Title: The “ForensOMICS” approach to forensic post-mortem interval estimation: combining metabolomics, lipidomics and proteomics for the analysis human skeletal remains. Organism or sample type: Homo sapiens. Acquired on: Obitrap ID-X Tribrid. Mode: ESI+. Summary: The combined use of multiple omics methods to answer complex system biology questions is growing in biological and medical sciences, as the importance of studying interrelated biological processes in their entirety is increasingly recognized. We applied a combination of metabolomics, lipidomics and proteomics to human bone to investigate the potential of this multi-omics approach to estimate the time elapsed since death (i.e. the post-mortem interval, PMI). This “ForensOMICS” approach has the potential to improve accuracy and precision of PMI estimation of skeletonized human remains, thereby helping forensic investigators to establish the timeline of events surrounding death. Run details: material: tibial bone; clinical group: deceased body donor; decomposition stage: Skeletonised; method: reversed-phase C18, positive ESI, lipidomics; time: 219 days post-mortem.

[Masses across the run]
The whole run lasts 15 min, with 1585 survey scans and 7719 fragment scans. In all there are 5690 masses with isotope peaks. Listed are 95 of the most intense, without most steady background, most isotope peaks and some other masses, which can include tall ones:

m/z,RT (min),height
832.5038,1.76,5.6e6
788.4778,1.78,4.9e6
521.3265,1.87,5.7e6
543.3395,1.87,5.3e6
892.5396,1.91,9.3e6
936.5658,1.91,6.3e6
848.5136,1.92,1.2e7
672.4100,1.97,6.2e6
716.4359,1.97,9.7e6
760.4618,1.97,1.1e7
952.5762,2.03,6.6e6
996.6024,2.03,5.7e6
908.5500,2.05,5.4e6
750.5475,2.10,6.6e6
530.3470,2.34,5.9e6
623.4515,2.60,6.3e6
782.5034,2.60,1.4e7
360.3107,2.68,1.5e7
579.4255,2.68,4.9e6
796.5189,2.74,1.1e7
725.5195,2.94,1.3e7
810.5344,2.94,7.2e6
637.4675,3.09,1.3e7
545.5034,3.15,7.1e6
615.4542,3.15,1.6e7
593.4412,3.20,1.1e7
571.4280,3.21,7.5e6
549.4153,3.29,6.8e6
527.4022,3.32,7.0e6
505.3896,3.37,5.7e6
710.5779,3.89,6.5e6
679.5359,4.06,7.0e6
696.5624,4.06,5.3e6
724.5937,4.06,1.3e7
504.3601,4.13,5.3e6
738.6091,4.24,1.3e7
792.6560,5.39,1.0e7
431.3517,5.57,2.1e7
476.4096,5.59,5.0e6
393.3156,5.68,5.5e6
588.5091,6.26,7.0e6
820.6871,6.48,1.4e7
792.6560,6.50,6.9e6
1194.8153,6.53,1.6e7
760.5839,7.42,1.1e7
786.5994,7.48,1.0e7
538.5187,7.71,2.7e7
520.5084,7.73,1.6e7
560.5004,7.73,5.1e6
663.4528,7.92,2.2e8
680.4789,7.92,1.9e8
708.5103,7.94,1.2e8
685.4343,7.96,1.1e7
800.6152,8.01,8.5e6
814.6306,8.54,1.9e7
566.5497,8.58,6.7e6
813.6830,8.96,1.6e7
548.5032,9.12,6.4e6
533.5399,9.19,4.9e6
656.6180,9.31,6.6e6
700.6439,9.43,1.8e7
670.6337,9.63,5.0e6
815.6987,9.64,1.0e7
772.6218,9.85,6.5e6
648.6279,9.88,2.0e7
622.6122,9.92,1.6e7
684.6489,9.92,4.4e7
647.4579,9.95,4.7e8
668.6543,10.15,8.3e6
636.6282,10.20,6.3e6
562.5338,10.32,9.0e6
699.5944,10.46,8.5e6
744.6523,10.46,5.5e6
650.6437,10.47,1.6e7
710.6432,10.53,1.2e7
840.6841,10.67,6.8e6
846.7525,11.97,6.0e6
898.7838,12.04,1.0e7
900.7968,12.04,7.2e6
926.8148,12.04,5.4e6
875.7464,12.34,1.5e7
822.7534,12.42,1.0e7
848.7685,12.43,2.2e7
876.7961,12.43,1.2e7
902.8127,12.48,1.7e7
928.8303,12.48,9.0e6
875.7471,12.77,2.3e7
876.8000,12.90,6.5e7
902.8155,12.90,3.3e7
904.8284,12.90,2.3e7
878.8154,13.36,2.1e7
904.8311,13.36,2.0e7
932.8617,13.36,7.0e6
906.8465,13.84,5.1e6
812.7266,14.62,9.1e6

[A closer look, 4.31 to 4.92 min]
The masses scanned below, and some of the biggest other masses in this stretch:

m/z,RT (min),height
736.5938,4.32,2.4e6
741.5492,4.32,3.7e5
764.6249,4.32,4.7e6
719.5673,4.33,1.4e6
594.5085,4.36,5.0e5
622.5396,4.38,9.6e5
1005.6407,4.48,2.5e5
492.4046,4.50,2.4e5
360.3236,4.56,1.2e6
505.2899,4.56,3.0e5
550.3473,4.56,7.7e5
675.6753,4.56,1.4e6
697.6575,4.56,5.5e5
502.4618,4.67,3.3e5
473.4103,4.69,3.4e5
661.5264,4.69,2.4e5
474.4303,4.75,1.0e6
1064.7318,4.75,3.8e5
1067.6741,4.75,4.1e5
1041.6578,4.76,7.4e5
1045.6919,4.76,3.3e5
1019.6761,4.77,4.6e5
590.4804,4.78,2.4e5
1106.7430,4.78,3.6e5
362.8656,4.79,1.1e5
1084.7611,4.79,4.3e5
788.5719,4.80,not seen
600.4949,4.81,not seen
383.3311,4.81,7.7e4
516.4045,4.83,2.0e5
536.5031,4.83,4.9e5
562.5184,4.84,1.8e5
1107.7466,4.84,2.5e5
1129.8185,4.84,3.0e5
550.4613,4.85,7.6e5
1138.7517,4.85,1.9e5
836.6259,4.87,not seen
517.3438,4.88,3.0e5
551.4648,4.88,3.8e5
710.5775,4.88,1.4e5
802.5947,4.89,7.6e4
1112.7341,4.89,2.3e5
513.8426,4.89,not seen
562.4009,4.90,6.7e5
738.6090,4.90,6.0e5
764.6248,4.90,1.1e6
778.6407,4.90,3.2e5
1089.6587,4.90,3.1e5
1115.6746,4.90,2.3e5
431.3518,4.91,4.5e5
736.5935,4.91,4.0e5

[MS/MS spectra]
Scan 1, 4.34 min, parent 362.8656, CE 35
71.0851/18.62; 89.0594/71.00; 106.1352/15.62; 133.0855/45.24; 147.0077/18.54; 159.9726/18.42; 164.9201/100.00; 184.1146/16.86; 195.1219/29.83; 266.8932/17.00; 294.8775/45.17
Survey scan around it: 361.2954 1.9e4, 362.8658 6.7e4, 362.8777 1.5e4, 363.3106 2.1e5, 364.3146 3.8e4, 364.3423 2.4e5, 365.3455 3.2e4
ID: Likely inorganic or metal-containing ion. The spectrum may be mixed.

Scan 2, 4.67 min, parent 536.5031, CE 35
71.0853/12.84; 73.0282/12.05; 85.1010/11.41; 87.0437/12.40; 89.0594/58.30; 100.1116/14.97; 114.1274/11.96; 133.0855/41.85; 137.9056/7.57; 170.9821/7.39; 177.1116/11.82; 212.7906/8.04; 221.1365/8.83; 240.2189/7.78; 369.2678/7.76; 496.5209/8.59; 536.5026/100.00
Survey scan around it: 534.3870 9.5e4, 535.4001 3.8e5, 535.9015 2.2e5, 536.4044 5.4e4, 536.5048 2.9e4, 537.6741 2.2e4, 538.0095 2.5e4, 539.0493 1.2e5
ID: Low-mass fragments fit 114.1274 C7H16N+, 100.1116 C6H14N+, 89.0594 C4H9O2+, 87.0437 C4H7O2+, 85.1010 C6H13+, 73.0282 C3H5O2+, 71.0853 C5H11+. No confident formula. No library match. The spectrum may be mixed.

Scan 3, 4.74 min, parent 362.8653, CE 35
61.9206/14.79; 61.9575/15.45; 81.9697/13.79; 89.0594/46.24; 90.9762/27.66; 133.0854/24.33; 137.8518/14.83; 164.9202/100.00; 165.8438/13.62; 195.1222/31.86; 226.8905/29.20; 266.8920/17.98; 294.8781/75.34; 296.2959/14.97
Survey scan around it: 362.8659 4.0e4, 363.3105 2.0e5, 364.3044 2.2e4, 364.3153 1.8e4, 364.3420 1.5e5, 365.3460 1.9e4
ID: Likely inorganic or metal-containing ion. The spectrum may be mixed.

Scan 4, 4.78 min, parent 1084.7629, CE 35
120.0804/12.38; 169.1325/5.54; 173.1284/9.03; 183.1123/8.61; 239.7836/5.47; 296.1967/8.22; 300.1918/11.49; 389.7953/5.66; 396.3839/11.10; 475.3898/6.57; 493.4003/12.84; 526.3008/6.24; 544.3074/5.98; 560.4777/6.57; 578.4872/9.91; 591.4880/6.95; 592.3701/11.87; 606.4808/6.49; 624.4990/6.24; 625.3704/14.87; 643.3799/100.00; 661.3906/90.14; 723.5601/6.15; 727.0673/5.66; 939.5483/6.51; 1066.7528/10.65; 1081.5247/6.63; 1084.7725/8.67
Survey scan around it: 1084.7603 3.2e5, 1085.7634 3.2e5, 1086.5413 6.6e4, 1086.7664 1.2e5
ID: Neutral losses: H2O to 1066.7528. Low-mass fragments fit 173.1284 C8H17N2O2+, 120.0804 C8H10N+. No confident formula. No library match.

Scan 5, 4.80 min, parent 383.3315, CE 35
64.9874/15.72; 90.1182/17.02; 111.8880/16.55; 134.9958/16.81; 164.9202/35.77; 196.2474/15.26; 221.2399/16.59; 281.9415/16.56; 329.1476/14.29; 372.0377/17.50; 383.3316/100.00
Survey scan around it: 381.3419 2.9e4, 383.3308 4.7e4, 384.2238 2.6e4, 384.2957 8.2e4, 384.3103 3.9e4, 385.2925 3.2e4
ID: The ion is C27H43O+. A better scan would help confirm this. Much of the strong signal is not assigned to this ion.

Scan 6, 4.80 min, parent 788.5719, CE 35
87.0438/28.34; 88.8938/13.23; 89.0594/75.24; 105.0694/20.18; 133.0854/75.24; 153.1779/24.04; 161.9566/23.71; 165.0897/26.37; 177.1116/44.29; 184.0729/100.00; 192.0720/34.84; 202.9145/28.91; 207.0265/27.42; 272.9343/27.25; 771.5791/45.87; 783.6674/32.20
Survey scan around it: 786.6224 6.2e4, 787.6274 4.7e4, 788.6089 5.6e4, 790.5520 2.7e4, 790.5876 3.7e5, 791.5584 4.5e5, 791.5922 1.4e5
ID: Low-mass fragments fit 105.0694 C8H9+, 89.0594 C4H9O2+, 87.0438 C4H7O2+. No confident formula. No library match.

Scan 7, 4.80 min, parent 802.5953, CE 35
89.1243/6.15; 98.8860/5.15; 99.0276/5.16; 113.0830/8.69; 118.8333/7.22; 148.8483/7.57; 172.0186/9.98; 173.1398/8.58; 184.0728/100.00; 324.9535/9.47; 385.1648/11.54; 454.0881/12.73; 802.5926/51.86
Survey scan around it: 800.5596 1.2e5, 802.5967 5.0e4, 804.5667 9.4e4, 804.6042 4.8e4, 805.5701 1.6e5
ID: Tentative composition C44H85NO9P+.
Assigned peaks:
- 184.0728 = C5H15NO4P+
- 802.5926 = C44H85NO9P+ (precursor)

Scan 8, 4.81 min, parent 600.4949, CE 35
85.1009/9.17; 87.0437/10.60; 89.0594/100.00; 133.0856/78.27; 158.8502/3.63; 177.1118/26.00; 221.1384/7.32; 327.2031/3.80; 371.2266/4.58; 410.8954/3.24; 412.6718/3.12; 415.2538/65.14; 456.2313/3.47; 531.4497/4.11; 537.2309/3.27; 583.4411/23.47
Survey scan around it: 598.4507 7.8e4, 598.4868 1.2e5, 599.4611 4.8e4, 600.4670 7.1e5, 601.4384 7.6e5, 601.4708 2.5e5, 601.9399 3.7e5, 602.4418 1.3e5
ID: Tentatively the lipid Cer 36:3;O3 (C36H67NO4, [M+Na]+).
Assigned peaks:
- 85.1009 = C6H13+
- 87.0437 = C4H7O2+

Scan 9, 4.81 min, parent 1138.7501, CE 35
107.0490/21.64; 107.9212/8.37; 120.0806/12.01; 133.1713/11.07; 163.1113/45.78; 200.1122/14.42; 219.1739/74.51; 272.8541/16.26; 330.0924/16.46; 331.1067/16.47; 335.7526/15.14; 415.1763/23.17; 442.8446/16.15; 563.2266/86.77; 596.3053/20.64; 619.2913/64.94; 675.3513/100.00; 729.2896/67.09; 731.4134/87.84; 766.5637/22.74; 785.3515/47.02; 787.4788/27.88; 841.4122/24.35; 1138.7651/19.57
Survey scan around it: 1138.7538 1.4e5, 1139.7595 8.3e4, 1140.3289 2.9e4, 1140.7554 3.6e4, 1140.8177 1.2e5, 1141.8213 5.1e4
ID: Low-mass fragments fit 163.1113 C11H15O+, 120.0806 C8H10N+, 107.0490 C7H7O+. No confident formula. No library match.

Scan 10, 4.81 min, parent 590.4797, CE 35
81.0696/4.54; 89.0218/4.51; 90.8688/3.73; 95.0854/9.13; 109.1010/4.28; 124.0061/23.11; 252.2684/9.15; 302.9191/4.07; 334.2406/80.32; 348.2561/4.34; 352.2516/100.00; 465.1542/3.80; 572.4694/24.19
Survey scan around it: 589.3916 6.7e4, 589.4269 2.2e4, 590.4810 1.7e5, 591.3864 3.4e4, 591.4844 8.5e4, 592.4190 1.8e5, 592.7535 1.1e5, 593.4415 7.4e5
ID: Likely formula C33H67NO5S ([M+H]+, ion C33H68NO5S+).
Chance of each structure for C33H67NO5S [M+H]+:
- 2-(hexadecanoylamino)-3-hydroxyheptadecane-1-sulfonic acid, CCCCCCCCCCCCCCCC(=O)NC(CS(=O)(=O)O)C(O)CCCCCCCCCCCCCC 13%
- CC(C)CCCCCCCCCCCCC(=O)NC(CS(=O)(=O)O)C(O)CCCCCCCCCCCC(C)C (in silico) 3%
- other 84%
Assigned peaks:
- 81.0696 = C6H9+
- 95.0854 = C7H11+
- 109.1010 = C8H13+
- 124.0061 = C2H6NO3S+
- 252.2684 = C17H34N+
- 334.2406 = C17H36NO3S+
- 348.2561 = C18H38NO3S+
- 352.2516 = C17H38NO4S+
- 572.4694 = C33H66NO4S+

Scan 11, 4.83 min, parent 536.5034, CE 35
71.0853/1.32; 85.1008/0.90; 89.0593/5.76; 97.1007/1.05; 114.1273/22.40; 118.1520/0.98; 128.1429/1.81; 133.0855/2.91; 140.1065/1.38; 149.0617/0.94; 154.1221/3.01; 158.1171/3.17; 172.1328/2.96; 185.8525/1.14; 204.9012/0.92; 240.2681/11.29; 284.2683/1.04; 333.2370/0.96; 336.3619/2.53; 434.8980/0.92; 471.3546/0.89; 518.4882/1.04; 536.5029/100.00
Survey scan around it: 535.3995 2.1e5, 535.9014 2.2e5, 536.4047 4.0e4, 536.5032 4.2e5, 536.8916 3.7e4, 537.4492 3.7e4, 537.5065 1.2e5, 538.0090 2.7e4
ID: Tentative composition C34H66NO3+.
Assigned peaks:
- 71.0853 = C5H11+
- 85.1008 = C6H13+
- 97.1007 = C7H13+
- 114.1273 = C7H16N+
- 128.1429 = C8H18N+
- 140.1065 = C8H14NO+
- 154.1221 = C9H16NO+
- 158.1171 = C8H16NO2+
- 172.1328 = C9H18NO2+
- 240.2681 = C16H34N+
- 336.3619 = C23H46N+
- 536.5029 = C34H66NO3+ (precursor)

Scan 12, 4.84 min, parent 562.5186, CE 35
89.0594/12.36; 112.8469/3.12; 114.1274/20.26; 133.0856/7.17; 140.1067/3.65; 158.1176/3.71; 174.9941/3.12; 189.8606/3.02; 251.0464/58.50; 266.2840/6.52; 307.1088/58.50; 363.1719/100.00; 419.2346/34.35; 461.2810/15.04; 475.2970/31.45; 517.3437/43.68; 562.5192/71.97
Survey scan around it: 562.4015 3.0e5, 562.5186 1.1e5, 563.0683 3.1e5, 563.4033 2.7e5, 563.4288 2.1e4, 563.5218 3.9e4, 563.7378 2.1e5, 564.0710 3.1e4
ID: Low-mass fragments fit 114.1274 C7H16N+, 89.0594 C4H9O2+. No confident formula. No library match. The spectrum may be mixed.

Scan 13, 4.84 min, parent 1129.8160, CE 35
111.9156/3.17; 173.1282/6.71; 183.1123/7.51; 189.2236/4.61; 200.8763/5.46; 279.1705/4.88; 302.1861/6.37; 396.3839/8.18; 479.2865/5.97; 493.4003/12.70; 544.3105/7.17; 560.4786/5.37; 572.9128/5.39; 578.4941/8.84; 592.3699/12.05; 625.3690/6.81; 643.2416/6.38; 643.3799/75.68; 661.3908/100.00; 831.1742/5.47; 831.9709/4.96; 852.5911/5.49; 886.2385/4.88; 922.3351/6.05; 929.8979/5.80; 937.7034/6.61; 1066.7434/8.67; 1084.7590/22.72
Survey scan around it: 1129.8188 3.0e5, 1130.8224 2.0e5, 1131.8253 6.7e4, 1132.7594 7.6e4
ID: Neutral losses: C2H7N to 1084.7590. Low-mass fragments fit 173.1282 C8H17N2O2+. No confident formula. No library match.

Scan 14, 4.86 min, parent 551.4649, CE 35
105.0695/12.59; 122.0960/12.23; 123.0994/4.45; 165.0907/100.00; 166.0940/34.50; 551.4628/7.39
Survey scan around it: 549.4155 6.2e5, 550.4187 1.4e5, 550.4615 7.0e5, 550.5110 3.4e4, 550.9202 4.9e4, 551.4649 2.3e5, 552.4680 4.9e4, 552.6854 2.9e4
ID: Low-mass fragments fit 165.0907 C10H13O2+, 122.0960 C8H12N+, 105.0695 C8H9+. No confident formula. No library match.

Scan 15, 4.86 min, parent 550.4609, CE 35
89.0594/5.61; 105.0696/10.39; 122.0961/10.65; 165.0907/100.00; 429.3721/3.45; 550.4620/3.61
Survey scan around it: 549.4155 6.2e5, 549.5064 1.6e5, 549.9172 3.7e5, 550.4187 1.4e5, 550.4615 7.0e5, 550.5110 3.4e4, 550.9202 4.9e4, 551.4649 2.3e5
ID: Tentative composition C37H60NO2+.
Assigned peaks:
- 105.0696 = C8H9+
- 122.0961 = C8H12N+
- 165.0907 = C10H13O2+
- 550.4620 = C37H60NO2+ (precursor)

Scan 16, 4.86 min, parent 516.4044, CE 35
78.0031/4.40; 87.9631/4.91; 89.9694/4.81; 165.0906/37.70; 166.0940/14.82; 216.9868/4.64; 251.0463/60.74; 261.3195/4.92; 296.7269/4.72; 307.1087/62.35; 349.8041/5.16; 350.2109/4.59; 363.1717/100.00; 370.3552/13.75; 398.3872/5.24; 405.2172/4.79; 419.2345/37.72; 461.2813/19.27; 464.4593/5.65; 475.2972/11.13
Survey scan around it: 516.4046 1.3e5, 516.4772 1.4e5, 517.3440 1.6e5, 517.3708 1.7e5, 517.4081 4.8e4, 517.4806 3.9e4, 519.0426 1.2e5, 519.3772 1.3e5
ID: Tentative composition C32H54NO4+. A better scan would help confirm this. Much of the strong signal is not assigned to this ion. The spectrum may be mixed.

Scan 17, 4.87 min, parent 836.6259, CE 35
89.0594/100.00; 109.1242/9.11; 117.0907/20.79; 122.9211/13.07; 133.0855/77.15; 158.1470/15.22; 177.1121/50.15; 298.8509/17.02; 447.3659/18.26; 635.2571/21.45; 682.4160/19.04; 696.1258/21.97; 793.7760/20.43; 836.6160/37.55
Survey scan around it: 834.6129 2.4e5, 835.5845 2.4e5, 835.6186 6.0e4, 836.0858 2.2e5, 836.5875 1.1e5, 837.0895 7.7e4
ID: Low-mass fragments fit 117.0907 C6H13O2+, 89.0594 C4H9O2+. No confident formula. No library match.

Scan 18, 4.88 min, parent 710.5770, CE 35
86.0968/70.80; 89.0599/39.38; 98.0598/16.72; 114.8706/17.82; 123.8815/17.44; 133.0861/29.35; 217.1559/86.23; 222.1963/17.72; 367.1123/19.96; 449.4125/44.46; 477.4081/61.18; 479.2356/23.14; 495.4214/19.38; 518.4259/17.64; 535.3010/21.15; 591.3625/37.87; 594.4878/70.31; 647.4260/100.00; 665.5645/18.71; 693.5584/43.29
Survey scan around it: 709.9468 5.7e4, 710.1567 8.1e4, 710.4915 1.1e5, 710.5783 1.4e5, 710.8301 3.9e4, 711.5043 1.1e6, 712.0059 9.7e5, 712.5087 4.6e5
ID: Tentative composition C38H80NO10+. This ion alone may not settle the call. The spectrum may be mixed.

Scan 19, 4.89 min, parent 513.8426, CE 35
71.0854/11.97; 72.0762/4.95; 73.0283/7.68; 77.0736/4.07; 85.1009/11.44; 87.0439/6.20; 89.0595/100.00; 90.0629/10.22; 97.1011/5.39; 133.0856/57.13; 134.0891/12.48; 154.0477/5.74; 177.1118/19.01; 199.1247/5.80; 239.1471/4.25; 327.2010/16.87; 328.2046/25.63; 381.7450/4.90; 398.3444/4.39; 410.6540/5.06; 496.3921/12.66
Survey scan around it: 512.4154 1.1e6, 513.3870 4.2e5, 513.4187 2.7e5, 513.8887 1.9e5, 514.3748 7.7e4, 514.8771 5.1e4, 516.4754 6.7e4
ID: Low-mass fragments fit 97.1011 C7H13+, 89.0595 C4H9O2+, 87.0439 C4H7O2+, 85.1009 C6H13+, 73.0283 C3H5O2+, 71.0854 C5H11+. No confident formula. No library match.

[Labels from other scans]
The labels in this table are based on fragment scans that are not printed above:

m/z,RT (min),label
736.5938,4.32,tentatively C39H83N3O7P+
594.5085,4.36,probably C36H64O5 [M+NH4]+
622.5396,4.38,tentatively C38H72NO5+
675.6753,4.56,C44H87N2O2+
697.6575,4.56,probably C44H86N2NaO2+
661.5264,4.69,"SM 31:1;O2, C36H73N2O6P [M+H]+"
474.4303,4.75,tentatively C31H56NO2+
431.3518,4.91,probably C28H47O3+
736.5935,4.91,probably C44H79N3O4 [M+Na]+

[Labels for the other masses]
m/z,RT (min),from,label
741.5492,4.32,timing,probably [M+Na]+ of the molecule that gives 736.5938 (tentatively C39H79N2O7P)
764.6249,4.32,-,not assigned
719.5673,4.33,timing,probably [M+H]+ of the molecule that gives 736.5938 (tentatively C39H79N2O7P)
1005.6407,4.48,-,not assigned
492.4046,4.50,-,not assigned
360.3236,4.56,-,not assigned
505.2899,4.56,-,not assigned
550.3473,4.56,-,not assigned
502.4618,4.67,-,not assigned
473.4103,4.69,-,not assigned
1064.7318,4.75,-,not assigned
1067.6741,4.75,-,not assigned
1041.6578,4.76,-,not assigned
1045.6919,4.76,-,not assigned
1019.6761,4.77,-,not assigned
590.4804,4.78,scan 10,probably C33H67NO5S [M+H]+
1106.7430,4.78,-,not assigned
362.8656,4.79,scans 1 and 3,probably an inorganic or metal-containing ion
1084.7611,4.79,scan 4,not assigned
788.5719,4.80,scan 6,not assigned
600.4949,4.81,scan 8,"tentatively Cer 36:3;O3, C36H67NO4 [M+Na]+ (not in the survey scan, so doubtful)"
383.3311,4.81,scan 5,probably C27H43O+ (the spectrum may be mixed)
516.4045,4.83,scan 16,tentatively C32H54NO4+ (the spectrum may be mixed)
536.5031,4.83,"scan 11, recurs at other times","tentatively C34H66NO3+ (perhaps background, or a peak's tail)"
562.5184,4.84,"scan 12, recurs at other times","not assigned (perhaps background, or a peak's tail)"
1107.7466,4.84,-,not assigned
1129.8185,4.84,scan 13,not assigned
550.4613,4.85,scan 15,tentatively C37H60NO2+
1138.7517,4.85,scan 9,not assigned
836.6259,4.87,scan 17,not assigned
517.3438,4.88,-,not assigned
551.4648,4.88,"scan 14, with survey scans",probably an isotope peak of 550.4613
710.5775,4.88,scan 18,tentatively C38H80NO10+ (the spectrum may be mixed)
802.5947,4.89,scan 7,tentatively C44H85NO9P+
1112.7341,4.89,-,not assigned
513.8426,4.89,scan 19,not assigned
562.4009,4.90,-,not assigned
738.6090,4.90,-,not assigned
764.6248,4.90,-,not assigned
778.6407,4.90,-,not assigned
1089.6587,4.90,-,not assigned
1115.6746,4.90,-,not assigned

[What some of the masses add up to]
- At 4.32 min, 3 masses probably come from one molecule, C39H79N2O7P: 736.5938 [M+NH4]+, 719.5673 [M+H]+ and 741.5492 [M+Na]+.